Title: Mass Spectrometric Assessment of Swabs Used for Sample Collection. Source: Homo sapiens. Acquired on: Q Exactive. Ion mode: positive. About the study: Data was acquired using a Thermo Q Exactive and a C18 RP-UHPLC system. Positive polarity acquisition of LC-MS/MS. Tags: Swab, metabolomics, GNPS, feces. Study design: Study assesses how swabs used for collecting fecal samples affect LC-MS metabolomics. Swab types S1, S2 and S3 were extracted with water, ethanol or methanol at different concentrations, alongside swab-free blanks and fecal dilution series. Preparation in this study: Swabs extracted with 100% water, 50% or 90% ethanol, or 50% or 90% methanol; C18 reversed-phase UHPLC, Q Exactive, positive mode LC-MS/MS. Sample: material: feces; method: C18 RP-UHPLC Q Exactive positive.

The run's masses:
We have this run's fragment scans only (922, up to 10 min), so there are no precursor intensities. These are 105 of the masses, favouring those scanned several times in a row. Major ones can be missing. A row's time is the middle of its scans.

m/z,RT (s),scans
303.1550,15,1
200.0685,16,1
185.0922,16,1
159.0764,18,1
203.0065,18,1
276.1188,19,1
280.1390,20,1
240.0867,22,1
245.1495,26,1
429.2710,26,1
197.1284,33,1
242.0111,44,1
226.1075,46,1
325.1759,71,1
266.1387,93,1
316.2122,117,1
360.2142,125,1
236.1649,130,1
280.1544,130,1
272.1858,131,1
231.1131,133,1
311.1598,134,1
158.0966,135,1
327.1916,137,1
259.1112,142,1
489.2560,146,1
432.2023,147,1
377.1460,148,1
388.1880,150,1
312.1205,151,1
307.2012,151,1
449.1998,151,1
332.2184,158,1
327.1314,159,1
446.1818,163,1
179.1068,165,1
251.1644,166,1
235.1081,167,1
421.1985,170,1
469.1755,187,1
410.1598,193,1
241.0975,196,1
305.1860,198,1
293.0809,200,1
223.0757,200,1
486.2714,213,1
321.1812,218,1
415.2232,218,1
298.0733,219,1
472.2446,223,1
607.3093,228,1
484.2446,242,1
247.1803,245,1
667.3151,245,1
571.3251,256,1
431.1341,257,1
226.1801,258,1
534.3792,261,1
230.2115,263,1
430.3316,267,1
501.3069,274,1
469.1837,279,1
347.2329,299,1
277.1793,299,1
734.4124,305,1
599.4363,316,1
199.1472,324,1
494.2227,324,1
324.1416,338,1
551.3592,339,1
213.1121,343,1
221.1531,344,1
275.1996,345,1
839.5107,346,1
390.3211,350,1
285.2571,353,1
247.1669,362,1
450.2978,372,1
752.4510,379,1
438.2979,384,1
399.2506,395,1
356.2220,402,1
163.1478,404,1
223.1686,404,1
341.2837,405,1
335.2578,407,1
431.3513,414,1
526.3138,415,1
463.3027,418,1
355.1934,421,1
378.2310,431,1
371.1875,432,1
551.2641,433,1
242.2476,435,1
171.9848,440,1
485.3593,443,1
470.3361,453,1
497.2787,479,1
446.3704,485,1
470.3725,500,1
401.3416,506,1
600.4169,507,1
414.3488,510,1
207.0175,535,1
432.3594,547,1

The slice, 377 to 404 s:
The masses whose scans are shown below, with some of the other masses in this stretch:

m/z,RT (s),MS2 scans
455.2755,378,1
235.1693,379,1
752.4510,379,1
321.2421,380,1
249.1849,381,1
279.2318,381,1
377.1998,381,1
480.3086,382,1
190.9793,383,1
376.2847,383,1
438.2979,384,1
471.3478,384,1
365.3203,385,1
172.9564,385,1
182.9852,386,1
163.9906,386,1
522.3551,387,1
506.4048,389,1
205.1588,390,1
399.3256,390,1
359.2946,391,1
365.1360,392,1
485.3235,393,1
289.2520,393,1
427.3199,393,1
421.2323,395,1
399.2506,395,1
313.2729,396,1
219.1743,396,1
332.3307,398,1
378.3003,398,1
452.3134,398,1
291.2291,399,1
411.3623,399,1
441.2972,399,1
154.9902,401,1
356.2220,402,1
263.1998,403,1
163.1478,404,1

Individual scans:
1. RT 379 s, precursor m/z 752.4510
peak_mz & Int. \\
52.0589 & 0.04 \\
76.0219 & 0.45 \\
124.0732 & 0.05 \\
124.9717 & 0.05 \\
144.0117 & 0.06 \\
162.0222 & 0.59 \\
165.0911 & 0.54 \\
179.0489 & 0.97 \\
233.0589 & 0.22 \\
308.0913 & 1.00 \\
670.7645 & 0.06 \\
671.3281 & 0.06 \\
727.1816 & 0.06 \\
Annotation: Likely formula C39H65N3O9S ([M+H]+, ion C39H66N3O9S+). (p = 0.84).
Peaks: 233.0589 C8H13N2O4S+; 165.0911 C10H13O2+; 162.0222 C5H8NO3S+; 144.0117 C5H6NO2S+; 76.0219 C2H6NS+

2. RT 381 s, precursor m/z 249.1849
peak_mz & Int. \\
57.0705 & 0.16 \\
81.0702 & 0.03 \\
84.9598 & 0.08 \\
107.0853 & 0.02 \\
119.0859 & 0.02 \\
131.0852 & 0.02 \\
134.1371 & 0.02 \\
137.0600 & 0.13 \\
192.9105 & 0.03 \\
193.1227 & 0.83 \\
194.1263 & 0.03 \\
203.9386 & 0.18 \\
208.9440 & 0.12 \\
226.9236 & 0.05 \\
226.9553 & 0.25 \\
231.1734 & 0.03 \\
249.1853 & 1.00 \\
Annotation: Likely 3',5'-Bis(tert-butyl)-4'-hydroxyacetophenone, CC(=O)c1cc(C(C)(C)C)c(O)c(C(C)(C)C)c1 (C16H24O2, [M+H]+). (p = 0.70).
Peaks: 249.1853 precursor; 193.1227 C12H17O2+ from *c1cc(C(C)=O)cc(C(C)(C)C)c1O; 137.0600 C8H9O2+; 57.0705 C4H9+ from *C(C)(C)C
Possible structures for C16H24O2 [M+H]+ (probability): 3',5'-Bis(tert-butyl)-4'-hydroxyacetophenone, CC(=O)c1cc(C(C)(C)C)c(O)c(C(C)(C)C)c1, p=0.70; other, p=0.30

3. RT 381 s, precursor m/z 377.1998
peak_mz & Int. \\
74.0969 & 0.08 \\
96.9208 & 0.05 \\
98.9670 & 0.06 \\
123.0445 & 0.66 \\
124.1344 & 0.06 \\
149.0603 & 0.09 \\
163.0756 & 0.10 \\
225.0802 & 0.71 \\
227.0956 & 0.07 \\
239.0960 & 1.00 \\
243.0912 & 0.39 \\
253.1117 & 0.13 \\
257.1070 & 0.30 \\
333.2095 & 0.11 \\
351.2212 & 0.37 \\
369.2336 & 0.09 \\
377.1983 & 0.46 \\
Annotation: Precursor loses CO2 to 333.2095. Small ions: 123.0445 C7H7O2+, 74.0969 C4H12N+.

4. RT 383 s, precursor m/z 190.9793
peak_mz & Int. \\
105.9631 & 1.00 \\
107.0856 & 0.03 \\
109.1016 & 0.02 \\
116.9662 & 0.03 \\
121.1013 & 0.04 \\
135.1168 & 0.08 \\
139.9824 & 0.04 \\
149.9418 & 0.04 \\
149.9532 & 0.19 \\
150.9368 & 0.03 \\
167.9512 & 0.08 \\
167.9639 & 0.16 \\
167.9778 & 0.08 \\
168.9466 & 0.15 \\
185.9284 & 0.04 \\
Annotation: Likely inorganic or metal-containing ion. (p = 0.80)

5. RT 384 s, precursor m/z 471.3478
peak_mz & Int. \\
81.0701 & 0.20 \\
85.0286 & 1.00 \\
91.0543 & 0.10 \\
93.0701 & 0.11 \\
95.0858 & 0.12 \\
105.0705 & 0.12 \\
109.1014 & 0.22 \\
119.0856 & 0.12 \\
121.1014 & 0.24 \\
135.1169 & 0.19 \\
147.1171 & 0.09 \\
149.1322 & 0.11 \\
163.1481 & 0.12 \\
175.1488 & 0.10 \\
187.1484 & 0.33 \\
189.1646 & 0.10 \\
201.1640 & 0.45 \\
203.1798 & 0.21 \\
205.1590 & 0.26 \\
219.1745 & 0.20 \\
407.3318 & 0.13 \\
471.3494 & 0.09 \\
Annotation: Tentatively C=C(C)C1CCC2(C(=O)O)CCC3(C)C(CCC4C5(C)CCC(=O)C(C)(C)C5C(O)CC43C)C12 (C30H46O4, [M+H]+). (p = 0.54). Class: Prenol lipids.
Peaks: 471.3494 precursor; 407.3318 C29H43O+ (CH2O2 + H2O lost); 219.1745 C15H23O+; 205.1590 C14H21O+; 203.1798 C15H23+; 201.1640 C15H21+; 189.1646 C14H21+; 187.1484 C14H19+; 175.1488 C13H19+; 163.1481 C12H19+; 149.1322 C11H17+; 147.1171 C11H15+; 135.1169 C10H15+; 121.1014 C9H13+; 119.0856 C9H11+; 109.1014 C8H13+; 105.0705 C8H9+; 95.0858 C7H11+; 93.0701 C7H9+; 91.0543 C7H7+; 85.0286 C4H5O2+; 81.0701 C6H9+
Possible structures (probability): C=C(C)C1CCC2(C(=O)O)CCC3(C)C(CCC4C5(C)CCC(=O)C(C)(C)C5C(O)CC43C)C12 as [M+H]+, p=0.54; euscaphic acid, CC1CCC2(C(=O)O)CCC3(C)C(=CCC4C5(C)CC(O)C(O)C(C)(C)C5CCC43C)C2C1(C)O as [M+H-H2O]+, p=0.08; Gypsogenin, CC1(C)CCC2(C(=O)O)CCC3(C)C(=CCC4C5(C)CCC(O)C(C)(C=O)C5CCC43C)C2C1 as [M+H]+, p=0.08; Lantanolic acid, CC1(C)CCC2(C(=O)O)CCC3(C)C(=CCC4C56CCC(O)(OC5)C(C)(C)C6CCC43C)C2C1 as [M+H]+, p=0.04; Lup-20(29)-en-28-oic acid, 2,3-dihydroxy-, C=C(C)C1CCC2(C(=O)O)CCC3(C)C(=CCC4C5(C)CC(O)C(O)C(C)(C)C5CCC43C)C12 as [M+H]+, p=0.04; other, p=0.22

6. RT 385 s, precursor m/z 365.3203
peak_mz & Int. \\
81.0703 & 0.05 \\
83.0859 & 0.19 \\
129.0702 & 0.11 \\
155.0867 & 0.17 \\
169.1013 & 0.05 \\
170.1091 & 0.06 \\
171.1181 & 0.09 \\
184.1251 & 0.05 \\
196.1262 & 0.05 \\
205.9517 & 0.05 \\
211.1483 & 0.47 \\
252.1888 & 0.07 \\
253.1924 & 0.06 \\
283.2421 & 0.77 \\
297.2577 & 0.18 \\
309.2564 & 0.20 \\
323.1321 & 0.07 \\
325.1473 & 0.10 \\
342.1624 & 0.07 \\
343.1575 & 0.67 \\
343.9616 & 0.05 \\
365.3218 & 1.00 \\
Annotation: [M+H-2H2O]+ of C27H44O2; a weak lead is alfacalcidol, C=C1C(=CC=C2CCCC3(C)C2CCC3C(C)CCCC(C)C)CC(O)CC1O or something close to it. (p = 0.53).
Peaks: 365.3218 precursor; 297.2577 C22H33+ (C5H8 lost); 283.2421 C21H31+ (C6H10 lost); 211.1483 C16H19+; 171.1181 C13H15+; 169.1013 C13H13+; 155.0867 C12H11+; 129.0702 C10H9+; 83.0859 C6H11+; 81.0703 C6H9+
Possible structures (probability): alfacalcidol, C=C1C(=CC=C2CCCC3(C)C2CCC3C(C)CCCC(C)C)CC(O)CC1O as [M+H-2H2O]+, p=0.14; Cc1ccccc1C1=CC(C2CCCCC2)(C(C)(C)C)CC(C(C)(C)C)=C1 as [M+H]+, p=0.03; other, p=0.83

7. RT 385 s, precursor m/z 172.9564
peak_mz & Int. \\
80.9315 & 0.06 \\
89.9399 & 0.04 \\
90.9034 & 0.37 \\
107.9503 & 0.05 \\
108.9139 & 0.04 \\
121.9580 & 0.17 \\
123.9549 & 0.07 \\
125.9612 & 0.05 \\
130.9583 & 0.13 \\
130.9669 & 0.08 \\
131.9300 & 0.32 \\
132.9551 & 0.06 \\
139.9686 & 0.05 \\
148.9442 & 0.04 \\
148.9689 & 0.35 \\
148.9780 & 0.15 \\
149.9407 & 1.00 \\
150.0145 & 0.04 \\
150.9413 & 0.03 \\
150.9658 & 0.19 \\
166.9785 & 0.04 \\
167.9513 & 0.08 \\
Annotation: Likely inorganic or metal-containing ion. (p = 0.80)

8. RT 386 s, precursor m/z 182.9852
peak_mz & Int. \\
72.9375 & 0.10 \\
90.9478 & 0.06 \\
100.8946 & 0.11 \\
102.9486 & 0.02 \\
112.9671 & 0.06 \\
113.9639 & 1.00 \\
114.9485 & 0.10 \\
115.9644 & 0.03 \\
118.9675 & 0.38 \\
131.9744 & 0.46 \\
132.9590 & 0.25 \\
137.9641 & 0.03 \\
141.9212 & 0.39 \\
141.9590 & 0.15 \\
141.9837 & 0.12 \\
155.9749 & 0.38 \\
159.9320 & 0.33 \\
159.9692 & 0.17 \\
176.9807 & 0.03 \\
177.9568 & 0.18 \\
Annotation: Likely inorganic or metal-containing ion. (p = 0.80)

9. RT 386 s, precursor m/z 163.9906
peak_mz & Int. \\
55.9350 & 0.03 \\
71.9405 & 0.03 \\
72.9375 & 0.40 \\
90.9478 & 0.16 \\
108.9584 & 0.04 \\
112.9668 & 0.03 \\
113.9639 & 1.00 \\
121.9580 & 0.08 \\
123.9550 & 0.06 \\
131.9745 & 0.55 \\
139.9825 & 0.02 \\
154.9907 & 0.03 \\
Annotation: Likely inorganic or metal-containing ion. (p = 0.80)

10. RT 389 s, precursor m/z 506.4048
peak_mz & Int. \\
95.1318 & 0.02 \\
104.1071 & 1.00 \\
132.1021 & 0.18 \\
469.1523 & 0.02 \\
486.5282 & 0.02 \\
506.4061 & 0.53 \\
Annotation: Formula candidates: C27H56NO7+, score 0.87. Small ions: 132.1021 C6H14NO2+, 104.1071 C5H14NO+. Commonly read as 104.1071 (choline), though other structures fit.

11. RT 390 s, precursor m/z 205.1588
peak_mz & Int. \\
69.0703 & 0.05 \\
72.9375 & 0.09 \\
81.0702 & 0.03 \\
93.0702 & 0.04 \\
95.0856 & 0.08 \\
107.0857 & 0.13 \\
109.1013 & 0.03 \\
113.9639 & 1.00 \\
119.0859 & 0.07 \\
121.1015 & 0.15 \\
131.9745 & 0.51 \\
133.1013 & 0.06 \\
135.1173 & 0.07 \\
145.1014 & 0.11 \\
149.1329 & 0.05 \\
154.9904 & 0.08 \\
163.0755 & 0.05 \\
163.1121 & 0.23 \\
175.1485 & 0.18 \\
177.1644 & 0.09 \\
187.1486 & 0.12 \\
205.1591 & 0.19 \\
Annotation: Ion formula C14H21O+; adduct and structure open. Some main peaks are unassigned, so the spectrum may be mixed.

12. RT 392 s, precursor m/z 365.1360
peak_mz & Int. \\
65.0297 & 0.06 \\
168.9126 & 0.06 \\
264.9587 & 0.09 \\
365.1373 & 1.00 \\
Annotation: Ion formula C20H22NaO5+; adduct and structure open. This ion alone may not settle the call.

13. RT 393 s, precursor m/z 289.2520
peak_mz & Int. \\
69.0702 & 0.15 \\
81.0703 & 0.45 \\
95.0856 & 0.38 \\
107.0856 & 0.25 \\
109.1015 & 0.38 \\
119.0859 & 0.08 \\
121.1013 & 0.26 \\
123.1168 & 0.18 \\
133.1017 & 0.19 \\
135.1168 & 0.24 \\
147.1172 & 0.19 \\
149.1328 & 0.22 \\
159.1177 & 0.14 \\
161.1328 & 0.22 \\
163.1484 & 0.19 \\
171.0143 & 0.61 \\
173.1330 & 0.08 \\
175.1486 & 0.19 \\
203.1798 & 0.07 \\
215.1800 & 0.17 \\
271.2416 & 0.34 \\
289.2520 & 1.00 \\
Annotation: Ion formula C20H33O+; adduct and structure open. (p = 1.00).
Peaks: 289.2520 precursor; 271.2416 C20H31+ (H2O lost); 215.1800 C16H23+ (C4H10O lost); 203.1798 C15H23+ (C5H10O lost); 175.1486 C13H19+; 173.1330 C13H17+; 163.1484 C12H19+; 161.1328 C12H17+; 159.1177 C12H15+; 149.1328 C11H17+; 147.1172 C11H15+; 135.1168 C10H15+; 133.1017 C10H13+; 123.1168 C9H15+; 121.1013 C9H13+; 119.0859 C9H11+; 109.1015 C8H13+; 107.0856 C8H11+; 95.0856 C7H11+; 81.0703 C6H9+; 69.0702 C5H9+

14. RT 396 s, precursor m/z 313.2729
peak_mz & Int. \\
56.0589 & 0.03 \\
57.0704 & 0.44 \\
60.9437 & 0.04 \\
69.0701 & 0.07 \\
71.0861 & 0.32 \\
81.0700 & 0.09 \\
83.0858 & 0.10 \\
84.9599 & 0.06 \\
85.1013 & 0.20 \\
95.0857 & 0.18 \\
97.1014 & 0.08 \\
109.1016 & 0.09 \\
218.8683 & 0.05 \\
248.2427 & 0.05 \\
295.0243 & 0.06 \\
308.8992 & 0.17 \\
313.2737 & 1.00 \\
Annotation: Likely the lipid MG 16:0 (C19H38O4, [M+H-H2O]+). (p = 0.87).
Peaks: 313.2737 precursor; 109.1016 C8H13+; 97.1014 C7H13+; 95.0857 C7H11+; 85.1013 C6H13+; 83.0858 C6H11+; 81.0700 C6H9+; 71.0861 C5H11+; 69.0701 C5H9+; 57.0704 C4H9+

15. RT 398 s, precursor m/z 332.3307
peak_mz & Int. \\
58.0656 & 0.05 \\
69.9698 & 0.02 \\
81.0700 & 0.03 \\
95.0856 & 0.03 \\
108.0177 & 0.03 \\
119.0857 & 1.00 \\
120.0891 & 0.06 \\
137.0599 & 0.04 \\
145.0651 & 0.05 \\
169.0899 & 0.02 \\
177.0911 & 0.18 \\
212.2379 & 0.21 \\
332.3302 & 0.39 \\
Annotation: [M]+ of C23H42N; a weak lead is dodecyl-[(4-ethylphenyl)methyl]-dimethylazanium, CCCCCCCCCCCC[N+](C)(C)Cc1ccc(CC)cc1 or something close to it. (p = 0.56).
Peaks: 332.3302 precursor; 212.2379 C14H30N+; 119.0857 C9H11+; 58.0656 C3H8N+

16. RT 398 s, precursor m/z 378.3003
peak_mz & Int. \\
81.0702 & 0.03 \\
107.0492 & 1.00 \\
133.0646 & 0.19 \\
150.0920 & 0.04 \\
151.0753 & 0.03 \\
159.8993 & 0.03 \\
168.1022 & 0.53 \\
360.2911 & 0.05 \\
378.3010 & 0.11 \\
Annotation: Ion formula C23H40NO3+; adduct and structure open. (p = 1.00). Class: Benzene and substituted derivatives.
Peaks: 378.3010 precursor; 360.2911 C23H38NO2+ (H2O lost); 168.1022 C9H14NO2+; 133.0646 C9H9O+; 107.0492 C7H7O+

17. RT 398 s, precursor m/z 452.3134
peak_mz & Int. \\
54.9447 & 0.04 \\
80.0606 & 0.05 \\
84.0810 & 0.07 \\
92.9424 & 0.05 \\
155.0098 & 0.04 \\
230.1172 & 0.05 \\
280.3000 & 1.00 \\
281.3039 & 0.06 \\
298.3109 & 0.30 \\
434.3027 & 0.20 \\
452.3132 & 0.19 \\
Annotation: A weak lead: LPE O-17:1, C22H46NO6P, [M+H]+. (p = 0.64).
Peaks: 452.3132 precursor; 434.3027 C22H45NO5P+ (H2O lost); 298.3109 C19H40NO+; 280.3000 C19H38N+; 155.0098 C3H8O5P+; 84.0810 C5H10N+

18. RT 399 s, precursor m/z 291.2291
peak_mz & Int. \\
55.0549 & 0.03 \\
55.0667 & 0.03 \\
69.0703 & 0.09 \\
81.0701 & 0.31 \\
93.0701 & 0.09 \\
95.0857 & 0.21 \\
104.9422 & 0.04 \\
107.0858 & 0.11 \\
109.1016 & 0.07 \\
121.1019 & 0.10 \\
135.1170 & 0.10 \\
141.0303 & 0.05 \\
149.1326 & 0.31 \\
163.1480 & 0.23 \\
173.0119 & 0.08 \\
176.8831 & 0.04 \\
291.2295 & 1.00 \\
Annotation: Small ions: 109.1016 C8H13+, 95.0857 C7H11+, 81.0701 C6H9+, 69.0703 C5H9+, 55.0549 C4H7+.

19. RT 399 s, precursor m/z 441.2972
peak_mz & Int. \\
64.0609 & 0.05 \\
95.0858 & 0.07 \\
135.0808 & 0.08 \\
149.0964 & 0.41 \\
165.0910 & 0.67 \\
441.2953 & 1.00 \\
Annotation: Formula candidates: C21H46O7P+, score 0.40; C23H41N2O6+, score 0.09. Small ions: 149.0964 C10H13O+, 135.0808 C9H11O+, 95.0858 C7H11+.

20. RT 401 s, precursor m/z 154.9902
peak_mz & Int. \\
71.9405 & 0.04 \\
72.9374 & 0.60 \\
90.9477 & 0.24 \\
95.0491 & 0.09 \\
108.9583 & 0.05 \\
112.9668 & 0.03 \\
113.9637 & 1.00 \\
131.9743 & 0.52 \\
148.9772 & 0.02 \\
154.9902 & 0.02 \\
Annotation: Likely inorganic or metal-containing ion. (p = 0.80)

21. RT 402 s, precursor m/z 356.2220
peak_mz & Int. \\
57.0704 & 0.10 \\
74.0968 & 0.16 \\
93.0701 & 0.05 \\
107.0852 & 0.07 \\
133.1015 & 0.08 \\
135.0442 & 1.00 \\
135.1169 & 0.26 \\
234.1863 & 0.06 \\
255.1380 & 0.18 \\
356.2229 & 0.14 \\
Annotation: Ion formula C22H30NO3+; adduct and structure open. (p = 1.00).
Peaks: 356.2229 precursor; 255.1380 C17H19O2+; 234.1863 C15H24NO+; 135.1169 C10H15+; 135.0442 C8H7O2+; 133.1015 C10H13+; 107.0852 C8H11+; 93.0701 C7H9+; 74.0968 C4H12N+; 57.0704 C4H9+

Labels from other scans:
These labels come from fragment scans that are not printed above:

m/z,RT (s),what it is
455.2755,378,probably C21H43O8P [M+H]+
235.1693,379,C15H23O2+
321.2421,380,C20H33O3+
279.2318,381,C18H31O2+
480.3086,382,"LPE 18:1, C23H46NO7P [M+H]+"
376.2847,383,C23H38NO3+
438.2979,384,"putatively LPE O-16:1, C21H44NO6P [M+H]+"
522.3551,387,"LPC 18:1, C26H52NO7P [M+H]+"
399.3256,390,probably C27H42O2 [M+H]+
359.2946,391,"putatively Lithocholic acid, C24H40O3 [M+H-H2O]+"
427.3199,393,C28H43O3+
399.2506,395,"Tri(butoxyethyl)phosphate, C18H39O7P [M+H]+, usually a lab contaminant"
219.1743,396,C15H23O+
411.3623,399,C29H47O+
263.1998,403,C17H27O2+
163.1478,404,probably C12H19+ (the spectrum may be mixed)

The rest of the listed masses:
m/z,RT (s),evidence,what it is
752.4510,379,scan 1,probably C39H65N3O9S [M+H]+
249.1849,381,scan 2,"likely 3',5'-Bis(tert-butyl)-4'-hydroxyacetophenone, C16H24O2 [M+H]+, usually a lab contaminant"
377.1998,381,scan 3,no label
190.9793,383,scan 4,probably an inorganic or metal-containing ion
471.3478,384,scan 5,"tentatively C=C(C)C1CCC2(C(=O)O)CCC3(C)C(CCC4C5(C)CCC(=O)C(C)(C)C5C(O)CC43C)C12, C30H46O4 [M+H]+"
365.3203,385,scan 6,"tentatively alfacalcidol or an isomer, C27H44O2 [M+H-2H2O]+"
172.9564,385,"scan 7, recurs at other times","probably an inorganic or metal-containing ion (perhaps background, or a peak's tail)"
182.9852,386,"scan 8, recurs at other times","probably an inorganic or metal-containing ion (perhaps background, or a peak's tail)"
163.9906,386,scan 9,probably an inorganic or metal-containing ion
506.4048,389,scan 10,no label
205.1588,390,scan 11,probably C14H21O+ (the spectrum may be mixed)
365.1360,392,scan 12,probably C20H22NaO5+
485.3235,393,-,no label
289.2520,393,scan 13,C20H33O+
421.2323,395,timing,"probably [M+Na]+ of the molecule that gives 399.2506 (Tri(butoxyethyl)phosphate), usually a lab contaminant"
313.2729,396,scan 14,"likely MG 16:0, C19H38O4 [M+H-H2O]+"
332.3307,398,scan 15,"tentatively dodecyl-[(4-ethylphenyl)methyl]-dimethylazanium or an isomer, C23H42N [M]+, usually a lab contaminant"
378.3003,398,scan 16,C23H40NO3+
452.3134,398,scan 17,"tentatively LPE O-17:1, C22H46NO6P [M+H]+"
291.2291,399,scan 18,no label
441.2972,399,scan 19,no label
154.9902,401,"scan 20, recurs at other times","probably an inorganic or metal-containing ion (perhaps background, or a peak's tail)"
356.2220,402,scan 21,C22H30NO3+

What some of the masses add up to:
- At 395 s, 2 masses probably come from one molecule, Tri(butoxyethyl)phosphate (C18H39O7P), usually a lab contaminant: 399.2506 [M+H]+ and 421.2323 [M+Na]+.